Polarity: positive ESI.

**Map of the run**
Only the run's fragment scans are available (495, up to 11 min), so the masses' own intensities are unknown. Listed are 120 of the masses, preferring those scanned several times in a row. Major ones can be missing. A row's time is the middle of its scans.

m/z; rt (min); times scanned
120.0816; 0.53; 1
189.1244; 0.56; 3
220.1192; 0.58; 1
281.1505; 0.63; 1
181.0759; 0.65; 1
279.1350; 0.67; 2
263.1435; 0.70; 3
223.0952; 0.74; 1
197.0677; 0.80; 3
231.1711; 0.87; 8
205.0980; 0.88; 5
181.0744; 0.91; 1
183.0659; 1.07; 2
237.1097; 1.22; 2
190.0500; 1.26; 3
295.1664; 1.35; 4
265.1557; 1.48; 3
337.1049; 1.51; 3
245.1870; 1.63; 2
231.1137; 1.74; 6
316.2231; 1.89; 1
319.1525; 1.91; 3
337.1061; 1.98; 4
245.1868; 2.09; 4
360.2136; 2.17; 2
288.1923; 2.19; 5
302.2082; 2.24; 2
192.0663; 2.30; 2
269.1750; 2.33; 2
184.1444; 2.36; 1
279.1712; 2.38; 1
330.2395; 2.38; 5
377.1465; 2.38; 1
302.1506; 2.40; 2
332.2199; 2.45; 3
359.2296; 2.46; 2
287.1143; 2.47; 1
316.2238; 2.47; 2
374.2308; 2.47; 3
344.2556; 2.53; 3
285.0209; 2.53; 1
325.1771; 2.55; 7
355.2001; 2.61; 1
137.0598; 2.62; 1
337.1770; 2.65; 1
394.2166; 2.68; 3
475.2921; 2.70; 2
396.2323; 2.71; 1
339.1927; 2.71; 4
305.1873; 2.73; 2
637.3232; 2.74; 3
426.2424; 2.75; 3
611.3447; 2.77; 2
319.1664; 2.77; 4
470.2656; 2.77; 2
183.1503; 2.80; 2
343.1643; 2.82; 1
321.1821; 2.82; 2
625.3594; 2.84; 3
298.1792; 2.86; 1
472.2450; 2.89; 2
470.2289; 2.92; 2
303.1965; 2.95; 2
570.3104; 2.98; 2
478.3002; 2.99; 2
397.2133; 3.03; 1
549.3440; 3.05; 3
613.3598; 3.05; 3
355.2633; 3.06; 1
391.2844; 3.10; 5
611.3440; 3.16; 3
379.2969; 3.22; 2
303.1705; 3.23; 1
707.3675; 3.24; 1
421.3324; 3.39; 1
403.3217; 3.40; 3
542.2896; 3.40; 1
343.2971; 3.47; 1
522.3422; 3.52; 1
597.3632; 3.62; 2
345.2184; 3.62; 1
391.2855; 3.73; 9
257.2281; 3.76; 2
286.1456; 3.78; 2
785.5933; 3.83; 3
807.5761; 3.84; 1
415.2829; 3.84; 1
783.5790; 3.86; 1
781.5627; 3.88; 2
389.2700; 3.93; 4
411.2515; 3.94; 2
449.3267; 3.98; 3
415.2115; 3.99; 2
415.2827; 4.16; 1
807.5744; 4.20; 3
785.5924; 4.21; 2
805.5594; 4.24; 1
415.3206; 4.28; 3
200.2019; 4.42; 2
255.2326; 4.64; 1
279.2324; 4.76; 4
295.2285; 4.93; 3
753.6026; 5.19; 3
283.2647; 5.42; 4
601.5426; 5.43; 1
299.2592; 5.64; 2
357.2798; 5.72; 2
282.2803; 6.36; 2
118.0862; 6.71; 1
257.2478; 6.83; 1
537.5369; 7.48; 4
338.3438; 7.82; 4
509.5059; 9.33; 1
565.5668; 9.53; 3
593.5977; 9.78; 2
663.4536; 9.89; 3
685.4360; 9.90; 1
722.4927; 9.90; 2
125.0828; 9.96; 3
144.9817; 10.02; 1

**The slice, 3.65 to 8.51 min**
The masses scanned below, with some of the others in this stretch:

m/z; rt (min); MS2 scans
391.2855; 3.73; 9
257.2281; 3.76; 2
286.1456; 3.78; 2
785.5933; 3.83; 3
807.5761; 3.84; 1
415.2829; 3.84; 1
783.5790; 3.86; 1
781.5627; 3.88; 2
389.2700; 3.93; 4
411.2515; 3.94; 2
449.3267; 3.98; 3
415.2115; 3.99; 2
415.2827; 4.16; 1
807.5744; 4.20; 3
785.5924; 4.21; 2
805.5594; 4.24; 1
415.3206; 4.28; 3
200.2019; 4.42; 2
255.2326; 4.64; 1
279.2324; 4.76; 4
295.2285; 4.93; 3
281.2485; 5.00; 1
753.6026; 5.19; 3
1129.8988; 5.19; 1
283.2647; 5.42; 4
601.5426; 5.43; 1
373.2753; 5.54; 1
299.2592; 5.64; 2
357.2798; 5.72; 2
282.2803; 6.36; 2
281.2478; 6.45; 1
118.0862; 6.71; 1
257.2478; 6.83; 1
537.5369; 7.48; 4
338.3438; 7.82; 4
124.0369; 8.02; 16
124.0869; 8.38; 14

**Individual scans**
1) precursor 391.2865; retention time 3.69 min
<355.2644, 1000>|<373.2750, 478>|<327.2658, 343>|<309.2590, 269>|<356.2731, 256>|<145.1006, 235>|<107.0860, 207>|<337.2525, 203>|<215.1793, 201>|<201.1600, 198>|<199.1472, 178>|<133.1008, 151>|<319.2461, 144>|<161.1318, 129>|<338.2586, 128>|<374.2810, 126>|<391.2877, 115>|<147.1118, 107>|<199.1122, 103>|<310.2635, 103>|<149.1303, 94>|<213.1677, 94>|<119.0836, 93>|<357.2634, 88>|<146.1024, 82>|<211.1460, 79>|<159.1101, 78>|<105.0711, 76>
[M+H]+ of C24H38O4. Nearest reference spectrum 12-Ketolithocholic acid, CC(CCC(=O)O)C1CCC2C3CCC4CC(O)CCC4(C)C3CC(=O)C12C; the fit is partial, so an isomer is as likely.
Peaks: 107.0860 C8H11+; 133.1008 C10H13+; 145.1006 C11H13+; 161.1318 C12H17+; 199.1472 C15H19+; 215.1793 C16H23+; 309.2590 C23H33+; 327.2658 C23H35O+ loss of CH2O2 + H2O; 337.2525 C24H33O+ loss of 3 H2O; 338.2586 C24H34O+•; 355.2644 C24H35O2+ loss of 2 H2O; 373.2750 C24H37O3+ loss of H2O; 391.2877 C24H39O4+ precursor

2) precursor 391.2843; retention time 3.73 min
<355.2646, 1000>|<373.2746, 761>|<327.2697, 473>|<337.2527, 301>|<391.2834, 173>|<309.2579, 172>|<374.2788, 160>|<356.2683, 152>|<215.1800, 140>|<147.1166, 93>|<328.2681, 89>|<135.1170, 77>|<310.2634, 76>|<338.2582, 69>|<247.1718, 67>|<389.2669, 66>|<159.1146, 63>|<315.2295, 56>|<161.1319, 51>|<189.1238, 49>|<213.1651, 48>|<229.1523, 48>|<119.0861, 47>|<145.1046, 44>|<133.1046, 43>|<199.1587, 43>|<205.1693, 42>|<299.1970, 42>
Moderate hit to 12-Ketolithocholic acid, CC(CCC(=O)O)C1CCC2C3CCC4CC(O)CCC4(C)C3CC(=O)C12C; C24H38O4 as [M+H]+. The formula is firmer than the structure.
Peaks: 161.1319 C12H17+; 215.1800 C16H23+; 309.2579 C23H33+; 327.2697 C23H35O+ loss of CH2O2 + H2O; 337.2527 C24H33O+ loss of 3 H2O; 355.2646 C24H35O2+ loss of 2 H2O; 373.2746 C24H37O3+ loss of H2O; 391.2834 C24H39O4+ precursor

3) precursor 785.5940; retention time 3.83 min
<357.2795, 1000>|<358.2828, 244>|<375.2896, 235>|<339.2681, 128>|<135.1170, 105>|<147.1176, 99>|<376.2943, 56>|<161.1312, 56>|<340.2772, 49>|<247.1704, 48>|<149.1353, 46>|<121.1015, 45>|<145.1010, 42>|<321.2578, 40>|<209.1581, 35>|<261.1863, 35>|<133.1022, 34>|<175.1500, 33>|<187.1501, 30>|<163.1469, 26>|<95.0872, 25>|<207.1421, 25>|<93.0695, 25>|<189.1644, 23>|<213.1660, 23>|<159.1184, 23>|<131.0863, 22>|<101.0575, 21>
The ion is C48H81O8+. Likely class: Steroids and steroid derivatives.
Peaks: 121.1015 C9H13+; 135.1170 C10H15+; 145.1010 C11H13+; 147.1176 C11H15+; 161.1312 C12H17+; 247.1704 C16H23O2+; 321.2578 C24H33+; 339.2681 C24H35O+; 357.2795 C24H37O2+; 375.2896 C24H39O3+

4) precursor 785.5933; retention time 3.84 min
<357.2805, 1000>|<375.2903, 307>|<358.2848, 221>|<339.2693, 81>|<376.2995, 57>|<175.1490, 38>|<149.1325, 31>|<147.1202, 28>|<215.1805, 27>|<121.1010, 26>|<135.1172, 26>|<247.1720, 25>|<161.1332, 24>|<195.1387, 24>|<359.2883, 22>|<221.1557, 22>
The ion is C48H81O8+. Likely class: Steroids and steroid derivatives.
Peaks: 339.2693 C24H35O+; 357.2805 C24H37O2+; 375.2903 C24H39O3+

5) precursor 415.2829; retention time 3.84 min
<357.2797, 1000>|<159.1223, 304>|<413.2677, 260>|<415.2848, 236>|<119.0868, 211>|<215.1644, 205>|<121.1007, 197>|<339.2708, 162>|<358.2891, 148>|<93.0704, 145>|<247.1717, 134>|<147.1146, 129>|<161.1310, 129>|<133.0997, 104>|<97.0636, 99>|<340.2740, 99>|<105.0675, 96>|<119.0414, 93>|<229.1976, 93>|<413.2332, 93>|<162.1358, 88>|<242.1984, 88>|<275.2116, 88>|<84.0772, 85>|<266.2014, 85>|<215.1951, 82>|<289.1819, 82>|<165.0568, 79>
[M+Na]+ of C24H40O4; a weak lead is Deoxycholic acid, CC(CCC(=O)O)C1CCC2C3CCC4CC(O)CCC4(C)C3CC(O)C12C or something close to it. Likely class: Steroids and steroid derivatives.
Ranked candidates for C24H40O4 [M+Na]+: Deoxycholic acid, CC(CCC(=O)O)C1CCC2C3CCC4CC(O)CCC4(C)C3CC(O)C12C 0.11; Isodeoxycholic acid, CC(CCC(=O)O)C1CCC2C3C(O)CC4CCCCC4(C)C3CC(O)C12C 0.05; ChenoDeoxyCholic acid, CC(CCC(=O)O)C1CCC2C3C(O)CC4CC(O)CCC4(C)C3CCC12C 0.04; not listed 0.80
Peaks: 93.0704 C7H9+; 97.0636 C6H9O+; 121.1007 C9H13+; 215.1644 C12H23O3+; 357.2797 C24H37O2+; 415.2848 C24H40NaO4+ precursor

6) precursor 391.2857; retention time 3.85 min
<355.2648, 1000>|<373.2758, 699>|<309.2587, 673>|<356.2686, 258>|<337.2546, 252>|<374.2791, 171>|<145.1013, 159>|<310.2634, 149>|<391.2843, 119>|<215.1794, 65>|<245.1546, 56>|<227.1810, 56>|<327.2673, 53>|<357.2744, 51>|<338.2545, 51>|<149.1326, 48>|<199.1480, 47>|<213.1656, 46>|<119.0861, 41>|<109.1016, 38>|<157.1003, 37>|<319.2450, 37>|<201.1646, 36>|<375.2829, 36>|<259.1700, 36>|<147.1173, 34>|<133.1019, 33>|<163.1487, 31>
Level 2: 12-Ketolithocholic acid | C24H38O4 | [M+H]+ | C12(C)CCC(O)CC1CCC1C2CC(=O)C2(C)C(C(C)CCC(=O)O)CCC12.
Peaks: 145.1013 C11H13+; 149.1326 C11H17+; 163.1487 C12H19+; 199.1480 C15H19+; 201.1646 C15H21+; 215.1794 C16H23+; 245.1546 C16H21O2+; 259.1700 C17H23O2+; 309.2587 C23H33+; 327.2673 C23H35O+ loss of CH2O2 + H2O; 337.2546 C24H33O+ loss of 3 H2O; 355.2648 C24H35O2+ loss of 2 H2O; 373.2758 C24H37O3+ loss of H2O; 391.2843 C24H39O4+ precursor

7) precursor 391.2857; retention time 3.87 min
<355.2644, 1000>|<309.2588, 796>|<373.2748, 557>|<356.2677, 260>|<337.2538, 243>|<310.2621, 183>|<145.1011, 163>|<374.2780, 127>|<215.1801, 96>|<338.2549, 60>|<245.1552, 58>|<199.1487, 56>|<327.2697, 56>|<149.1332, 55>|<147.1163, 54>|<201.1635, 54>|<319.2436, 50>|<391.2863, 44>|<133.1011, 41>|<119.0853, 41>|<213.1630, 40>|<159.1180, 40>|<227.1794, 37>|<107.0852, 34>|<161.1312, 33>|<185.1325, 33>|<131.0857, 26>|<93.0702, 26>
12-Ketolithocholic acid, C24H38O4, [M+H]+, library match (level 2). SMILES CC(CCC(=O)O)C1CCC2C3CCC4CC(O)CCC4(C)C3CC(=O)C12C. Compound class: Steroids and steroid derivatives.
Peaks: 93.0702 C7H9+; 107.0852 C8H11+; 119.0853 C9H11+; 131.0857 C10H11+; 133.1011 C10H13+; 145.1011 C11H13+; 147.1163 C11H15+; 149.1332 C11H17+; 161.1312 C12H17+; 185.1325 C14H17+; 199.1487 C15H19+; 201.1635 C15H21+; 213.1630 C16H21+; 215.1801 C16H23+; 227.1794 C17H23+; 309.2588 C23H33+; 319.2436 C24H31+; 327.2697 C23H35O+ loss of CH2O2 + H2O; 337.2538 C24H33O+ loss of 3 H2O; 355.2644 C24H35O2+ loss of 2 H2O; 373.2748 C24H37O3+ loss of H2O; 391.2863 C24H39O4+ precursor

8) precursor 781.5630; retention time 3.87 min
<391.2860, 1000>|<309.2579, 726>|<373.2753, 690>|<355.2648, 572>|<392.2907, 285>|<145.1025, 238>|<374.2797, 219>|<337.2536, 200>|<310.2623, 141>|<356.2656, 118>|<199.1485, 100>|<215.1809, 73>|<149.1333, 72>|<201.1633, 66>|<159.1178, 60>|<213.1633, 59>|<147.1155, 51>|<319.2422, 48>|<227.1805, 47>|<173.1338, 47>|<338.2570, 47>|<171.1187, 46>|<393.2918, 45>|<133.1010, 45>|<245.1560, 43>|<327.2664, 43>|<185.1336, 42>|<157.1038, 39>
The ion is C48H77O8+.
Peaks: 133.1010 C10H13+; 149.1333 C11H17+; 199.1485 C15H19+; 201.1633 C15H21+; 213.1633 C16H21+; 227.1805 C17H23+; 309.2579 C23H33+; 319.2422 C24H31+; 327.2664 C23H35O+; 337.2536 C24H33O+; 355.2648 C24H35O2+; 373.2753 C24H37O3+; 391.2860 C24H39O4+

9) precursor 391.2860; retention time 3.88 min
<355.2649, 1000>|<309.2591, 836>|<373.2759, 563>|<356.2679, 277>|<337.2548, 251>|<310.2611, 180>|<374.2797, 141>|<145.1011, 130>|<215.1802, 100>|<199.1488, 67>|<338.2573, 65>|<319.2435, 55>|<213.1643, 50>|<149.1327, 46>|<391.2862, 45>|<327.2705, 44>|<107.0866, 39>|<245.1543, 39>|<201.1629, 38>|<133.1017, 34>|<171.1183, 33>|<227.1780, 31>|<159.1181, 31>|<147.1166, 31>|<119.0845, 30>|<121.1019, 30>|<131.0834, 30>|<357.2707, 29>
[M+H]+, C24H38O4, CC(CCC(=O)O)C1CCC2C3CCC4CC(O)CCC4(C)C3CC(=O)C12C, 12-Ketolithocholic acid [level 2].
Peaks: 145.1011 C11H13+; 149.1327 C11H17+; 199.1488 C15H19+; 201.1629 C15H21+; 213.1643 C16H21+; 215.1802 C16H23+; 227.1780 C17H23+; 245.1543 C16H21O2+; 309.2591 C23H33+; 319.2435 C24H31+; 355.2649 C24H35O2+ loss of 2 H2O; 373.2759 C24H37O3+ loss of H2O; 391.2862 C24H39O4+ precursor

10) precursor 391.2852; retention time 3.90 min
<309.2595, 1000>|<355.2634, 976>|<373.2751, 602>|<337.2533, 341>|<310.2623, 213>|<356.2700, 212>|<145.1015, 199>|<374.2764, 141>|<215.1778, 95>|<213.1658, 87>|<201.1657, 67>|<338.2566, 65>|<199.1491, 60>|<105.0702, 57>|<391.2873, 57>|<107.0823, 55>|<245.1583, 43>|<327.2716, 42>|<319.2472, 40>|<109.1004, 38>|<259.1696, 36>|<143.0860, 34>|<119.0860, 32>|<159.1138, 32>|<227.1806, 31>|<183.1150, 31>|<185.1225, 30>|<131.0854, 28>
12-Ketolithocholic acid, C24H38O4, [M+H]+, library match (level 2). SMILES CC(CCC(=O)O)C1CCC2C3CCC4CC(O)CCC4(C)C3CC(=O)C12C. (Lipids and lipid-like molecules / Steroids and steroid derivatives).
Peaks: 145.1015 C11H13+; 199.1491 C15H19+; 215.1778 C16H23+; 227.1806 C17H23+; 259.1696 C17H23O2+; 309.2595 C23H33+; 337.2533 C24H33O+ loss of 3 H2O; 355.2634 C24H35O2+ loss of 2 H2O; 356.2700 C24H36O2+•; 373.2751 C24H37O3+ loss of H2O; 391.2873 C24H39O4+ precursor

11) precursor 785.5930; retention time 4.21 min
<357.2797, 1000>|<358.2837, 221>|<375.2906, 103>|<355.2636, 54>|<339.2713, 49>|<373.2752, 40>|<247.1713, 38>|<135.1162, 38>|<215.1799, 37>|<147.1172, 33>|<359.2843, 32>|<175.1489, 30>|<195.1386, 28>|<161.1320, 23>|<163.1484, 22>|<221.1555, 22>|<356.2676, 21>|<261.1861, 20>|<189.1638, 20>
The ion is C48H81O8+. Likely class: Steroids and steroid derivatives.
Peaks: 355.2636 C24H35O2+; 357.2797 C24H37O2+; 373.2752 C24H37O3+; 375.2906 C24H39O3+

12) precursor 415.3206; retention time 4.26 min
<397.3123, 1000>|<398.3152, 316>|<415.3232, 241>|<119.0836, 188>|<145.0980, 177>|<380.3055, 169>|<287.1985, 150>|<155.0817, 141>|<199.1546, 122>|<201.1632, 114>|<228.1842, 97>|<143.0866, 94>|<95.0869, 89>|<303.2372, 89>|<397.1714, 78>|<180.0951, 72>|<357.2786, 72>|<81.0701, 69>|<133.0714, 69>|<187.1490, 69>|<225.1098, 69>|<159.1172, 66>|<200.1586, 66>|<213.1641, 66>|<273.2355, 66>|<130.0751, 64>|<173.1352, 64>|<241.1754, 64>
The ion is C27H43O3+. Likely class: Steroids and steroid derivatives.
Peaks: 81.0701 C6H9+; 159.1172 C12H15+; 187.1490 C14H19+; 201.1632 C15H21+; 213.1641 C16H21+; 287.1985 C19H27O2+; 357.2786 C24H37O2+ loss of C3H6O; 380.3055 C27H40O+•; 397.3123 C27H41O2+ loss of H2O; 415.3232 C27H43O3+ precursor

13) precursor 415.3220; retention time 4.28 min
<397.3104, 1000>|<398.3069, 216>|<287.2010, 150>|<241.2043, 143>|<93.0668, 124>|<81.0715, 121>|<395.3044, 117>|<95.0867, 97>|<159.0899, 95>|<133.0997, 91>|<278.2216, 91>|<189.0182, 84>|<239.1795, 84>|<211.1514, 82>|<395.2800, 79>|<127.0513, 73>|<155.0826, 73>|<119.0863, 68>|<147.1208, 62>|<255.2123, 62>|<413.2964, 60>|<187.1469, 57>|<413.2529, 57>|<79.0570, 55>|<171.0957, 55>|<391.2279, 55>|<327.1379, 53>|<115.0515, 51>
The ion is C27H43O3+.
Peaks: 119.0863 C9H11+; 187.1469 C14H19+; 239.1795 C18H23+; 287.2010 C19H27O2+; 397.3104 C27H41O2+ loss of H2O

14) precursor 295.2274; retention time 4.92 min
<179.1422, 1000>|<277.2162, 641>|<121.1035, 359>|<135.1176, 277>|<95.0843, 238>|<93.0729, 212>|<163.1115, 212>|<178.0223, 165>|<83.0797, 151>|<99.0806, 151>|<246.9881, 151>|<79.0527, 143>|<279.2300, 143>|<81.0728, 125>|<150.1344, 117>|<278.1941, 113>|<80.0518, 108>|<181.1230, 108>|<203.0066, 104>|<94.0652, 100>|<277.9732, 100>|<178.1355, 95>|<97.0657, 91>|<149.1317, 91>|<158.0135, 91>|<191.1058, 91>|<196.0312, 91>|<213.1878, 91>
The ion is C18H31O3+.
Peaks: 97.0657 C6H9O+; 99.0806 C6H11O+; 135.1176 C10H15+; 149.1317 C11H17+; 163.1115 C11H15O+; 179.1422 C12H19O+; 181.1230 C11H17O2+; 277.2162 C18H29O2+ loss of H2O

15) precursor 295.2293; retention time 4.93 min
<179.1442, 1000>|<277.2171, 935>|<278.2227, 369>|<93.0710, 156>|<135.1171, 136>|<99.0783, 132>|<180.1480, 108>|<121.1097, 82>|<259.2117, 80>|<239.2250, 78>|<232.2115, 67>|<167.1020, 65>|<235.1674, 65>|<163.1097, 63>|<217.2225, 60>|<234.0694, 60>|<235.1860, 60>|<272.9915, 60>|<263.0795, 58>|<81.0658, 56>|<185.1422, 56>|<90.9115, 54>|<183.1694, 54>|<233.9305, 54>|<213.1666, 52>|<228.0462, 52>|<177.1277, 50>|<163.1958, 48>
Losses from the precursor: H2O to 277.2171. Formula: undetermined. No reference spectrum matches.

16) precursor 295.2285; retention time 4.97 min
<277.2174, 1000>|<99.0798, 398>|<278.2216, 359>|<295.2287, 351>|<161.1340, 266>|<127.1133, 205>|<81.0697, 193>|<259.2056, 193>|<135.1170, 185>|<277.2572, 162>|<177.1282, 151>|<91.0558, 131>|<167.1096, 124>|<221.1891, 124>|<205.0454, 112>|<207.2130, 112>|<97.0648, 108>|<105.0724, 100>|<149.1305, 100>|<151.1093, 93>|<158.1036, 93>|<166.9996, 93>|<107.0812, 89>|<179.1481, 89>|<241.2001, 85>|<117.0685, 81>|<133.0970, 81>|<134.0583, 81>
The ion is C18H31O3+.
Peaks: 81.0697 C6H9+; 97.0648 C6H9O+; 99.0798 C6H11O+; 135.1170 C10H15+; 177.1282 C12H17O+; 221.1891 C15H25O+ loss of C3H6O2; 259.2056 C18H27O+ loss of 2 H2O; 277.2174 C18H29O2+ loss of H2O; 295.2287 C18H31O3+ precursor

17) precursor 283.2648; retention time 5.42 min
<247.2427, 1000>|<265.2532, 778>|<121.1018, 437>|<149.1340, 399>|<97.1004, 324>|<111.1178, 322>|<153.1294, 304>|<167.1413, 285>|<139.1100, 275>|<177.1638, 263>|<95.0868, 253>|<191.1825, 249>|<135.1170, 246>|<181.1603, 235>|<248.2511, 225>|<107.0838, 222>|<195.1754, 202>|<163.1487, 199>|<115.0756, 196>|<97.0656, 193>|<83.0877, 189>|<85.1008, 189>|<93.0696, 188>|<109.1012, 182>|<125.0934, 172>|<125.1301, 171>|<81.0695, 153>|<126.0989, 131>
The ion is C18H35O2+.
Peaks: 81.0695 C6H9+; 85.1008 C6H13+; 93.0696 C7H9+; 97.0656 C6H9O+; 97.1004 C7H13+; 109.1012 C8H13+; 111.1178 C8H15+; 115.0756 C6H11O2+; 121.1018 C9H13+; 135.1170 C10H15+; 195.1754 C13H23O+ loss of C5H12O; 247.2427 C18H31+ loss of 2 H2O; 265.2532 C18H33O+ loss of H2O

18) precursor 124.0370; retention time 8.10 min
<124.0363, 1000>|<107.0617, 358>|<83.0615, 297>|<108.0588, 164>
Best ion formula, uncertain: C4H7NNaO2+. A better scan would help confirm this.

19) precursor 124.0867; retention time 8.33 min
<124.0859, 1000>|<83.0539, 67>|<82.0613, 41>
The ion is C6H10N3+. A better scan would help confirm this.

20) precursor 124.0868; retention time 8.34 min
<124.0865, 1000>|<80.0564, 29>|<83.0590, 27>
Best ion formula, uncertain: C6H10N3+. A better scan would help confirm this.

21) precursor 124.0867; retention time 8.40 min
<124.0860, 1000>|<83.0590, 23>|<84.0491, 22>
The ion is C6H10N3+. A better scan would help confirm this.

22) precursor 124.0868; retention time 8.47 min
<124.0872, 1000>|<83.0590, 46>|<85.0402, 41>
Best ion formula, uncertain: C6H10N3+. A better scan would help confirm this.

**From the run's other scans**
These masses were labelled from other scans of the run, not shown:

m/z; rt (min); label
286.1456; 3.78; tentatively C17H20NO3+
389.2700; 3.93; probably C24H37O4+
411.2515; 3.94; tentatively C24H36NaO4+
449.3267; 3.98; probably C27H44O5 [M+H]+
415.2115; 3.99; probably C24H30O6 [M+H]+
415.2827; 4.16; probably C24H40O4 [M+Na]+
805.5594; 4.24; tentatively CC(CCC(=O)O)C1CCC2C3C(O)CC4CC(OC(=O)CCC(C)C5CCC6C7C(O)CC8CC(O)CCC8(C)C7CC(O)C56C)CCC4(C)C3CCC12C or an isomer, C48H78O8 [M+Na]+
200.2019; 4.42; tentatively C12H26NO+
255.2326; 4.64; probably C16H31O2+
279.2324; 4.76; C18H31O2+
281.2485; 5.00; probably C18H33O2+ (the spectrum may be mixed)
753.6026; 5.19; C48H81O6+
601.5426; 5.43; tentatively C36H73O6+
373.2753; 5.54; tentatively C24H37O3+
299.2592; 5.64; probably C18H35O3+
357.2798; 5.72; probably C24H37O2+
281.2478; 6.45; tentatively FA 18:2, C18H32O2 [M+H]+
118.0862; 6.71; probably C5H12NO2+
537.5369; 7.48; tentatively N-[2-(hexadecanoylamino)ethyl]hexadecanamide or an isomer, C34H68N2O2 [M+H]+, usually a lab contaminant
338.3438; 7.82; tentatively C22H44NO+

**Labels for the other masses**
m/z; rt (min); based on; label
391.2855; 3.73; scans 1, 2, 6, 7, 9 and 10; putatively 12-Ketolithocholic acid, C24H38O4 [M+H]+
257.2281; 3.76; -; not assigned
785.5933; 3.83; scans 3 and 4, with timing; probably [2M+H]+ of the molecule that gives 415.2829 (tentatively Deoxycholic acid or an isomer)
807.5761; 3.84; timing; probably [2M+Na]+ of the molecule that gives 415.2829 (tentatively Deoxycholic acid or an isomer)
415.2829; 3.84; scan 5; tentatively Deoxycholic acid or an isomer, C24H40O4 [M+Na]+
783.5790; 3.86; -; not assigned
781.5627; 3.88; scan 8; C48H77O8+
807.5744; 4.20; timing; probably [2M+Na]+ of the molecule that gives 415.2827 (C24H40O4)
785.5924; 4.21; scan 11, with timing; probably [2M+H]+ of the molecule that gives 415.2827 (C24H40O4)
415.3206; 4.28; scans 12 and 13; C27H43O3+
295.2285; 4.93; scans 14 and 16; C18H31O3+
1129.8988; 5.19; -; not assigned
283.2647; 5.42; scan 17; C18H35O2+
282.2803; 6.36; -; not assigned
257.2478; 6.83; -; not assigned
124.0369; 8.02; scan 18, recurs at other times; tentatively C4H7NNaO2+ (perhaps background, or a peak's tail)
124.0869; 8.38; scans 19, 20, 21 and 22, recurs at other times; probably C6H10N3+ (perhaps background, or a peak's tail)

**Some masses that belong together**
- At 3.84 min, 3 masses probably come from one molecule, tentatively Deoxycholic acid or an isomer (C24H40O4): 415.2829 [M+Na]+, 785.5933 [2M+H]+ and 807.5761 [2M+Na]+.
- At 4.16 min, 3 masses probably come from one molecule, C24H40O4: 415.2827 [M+Na]+, 785.5924 [2M+H]+ and 807.5744 [2M+Na]+.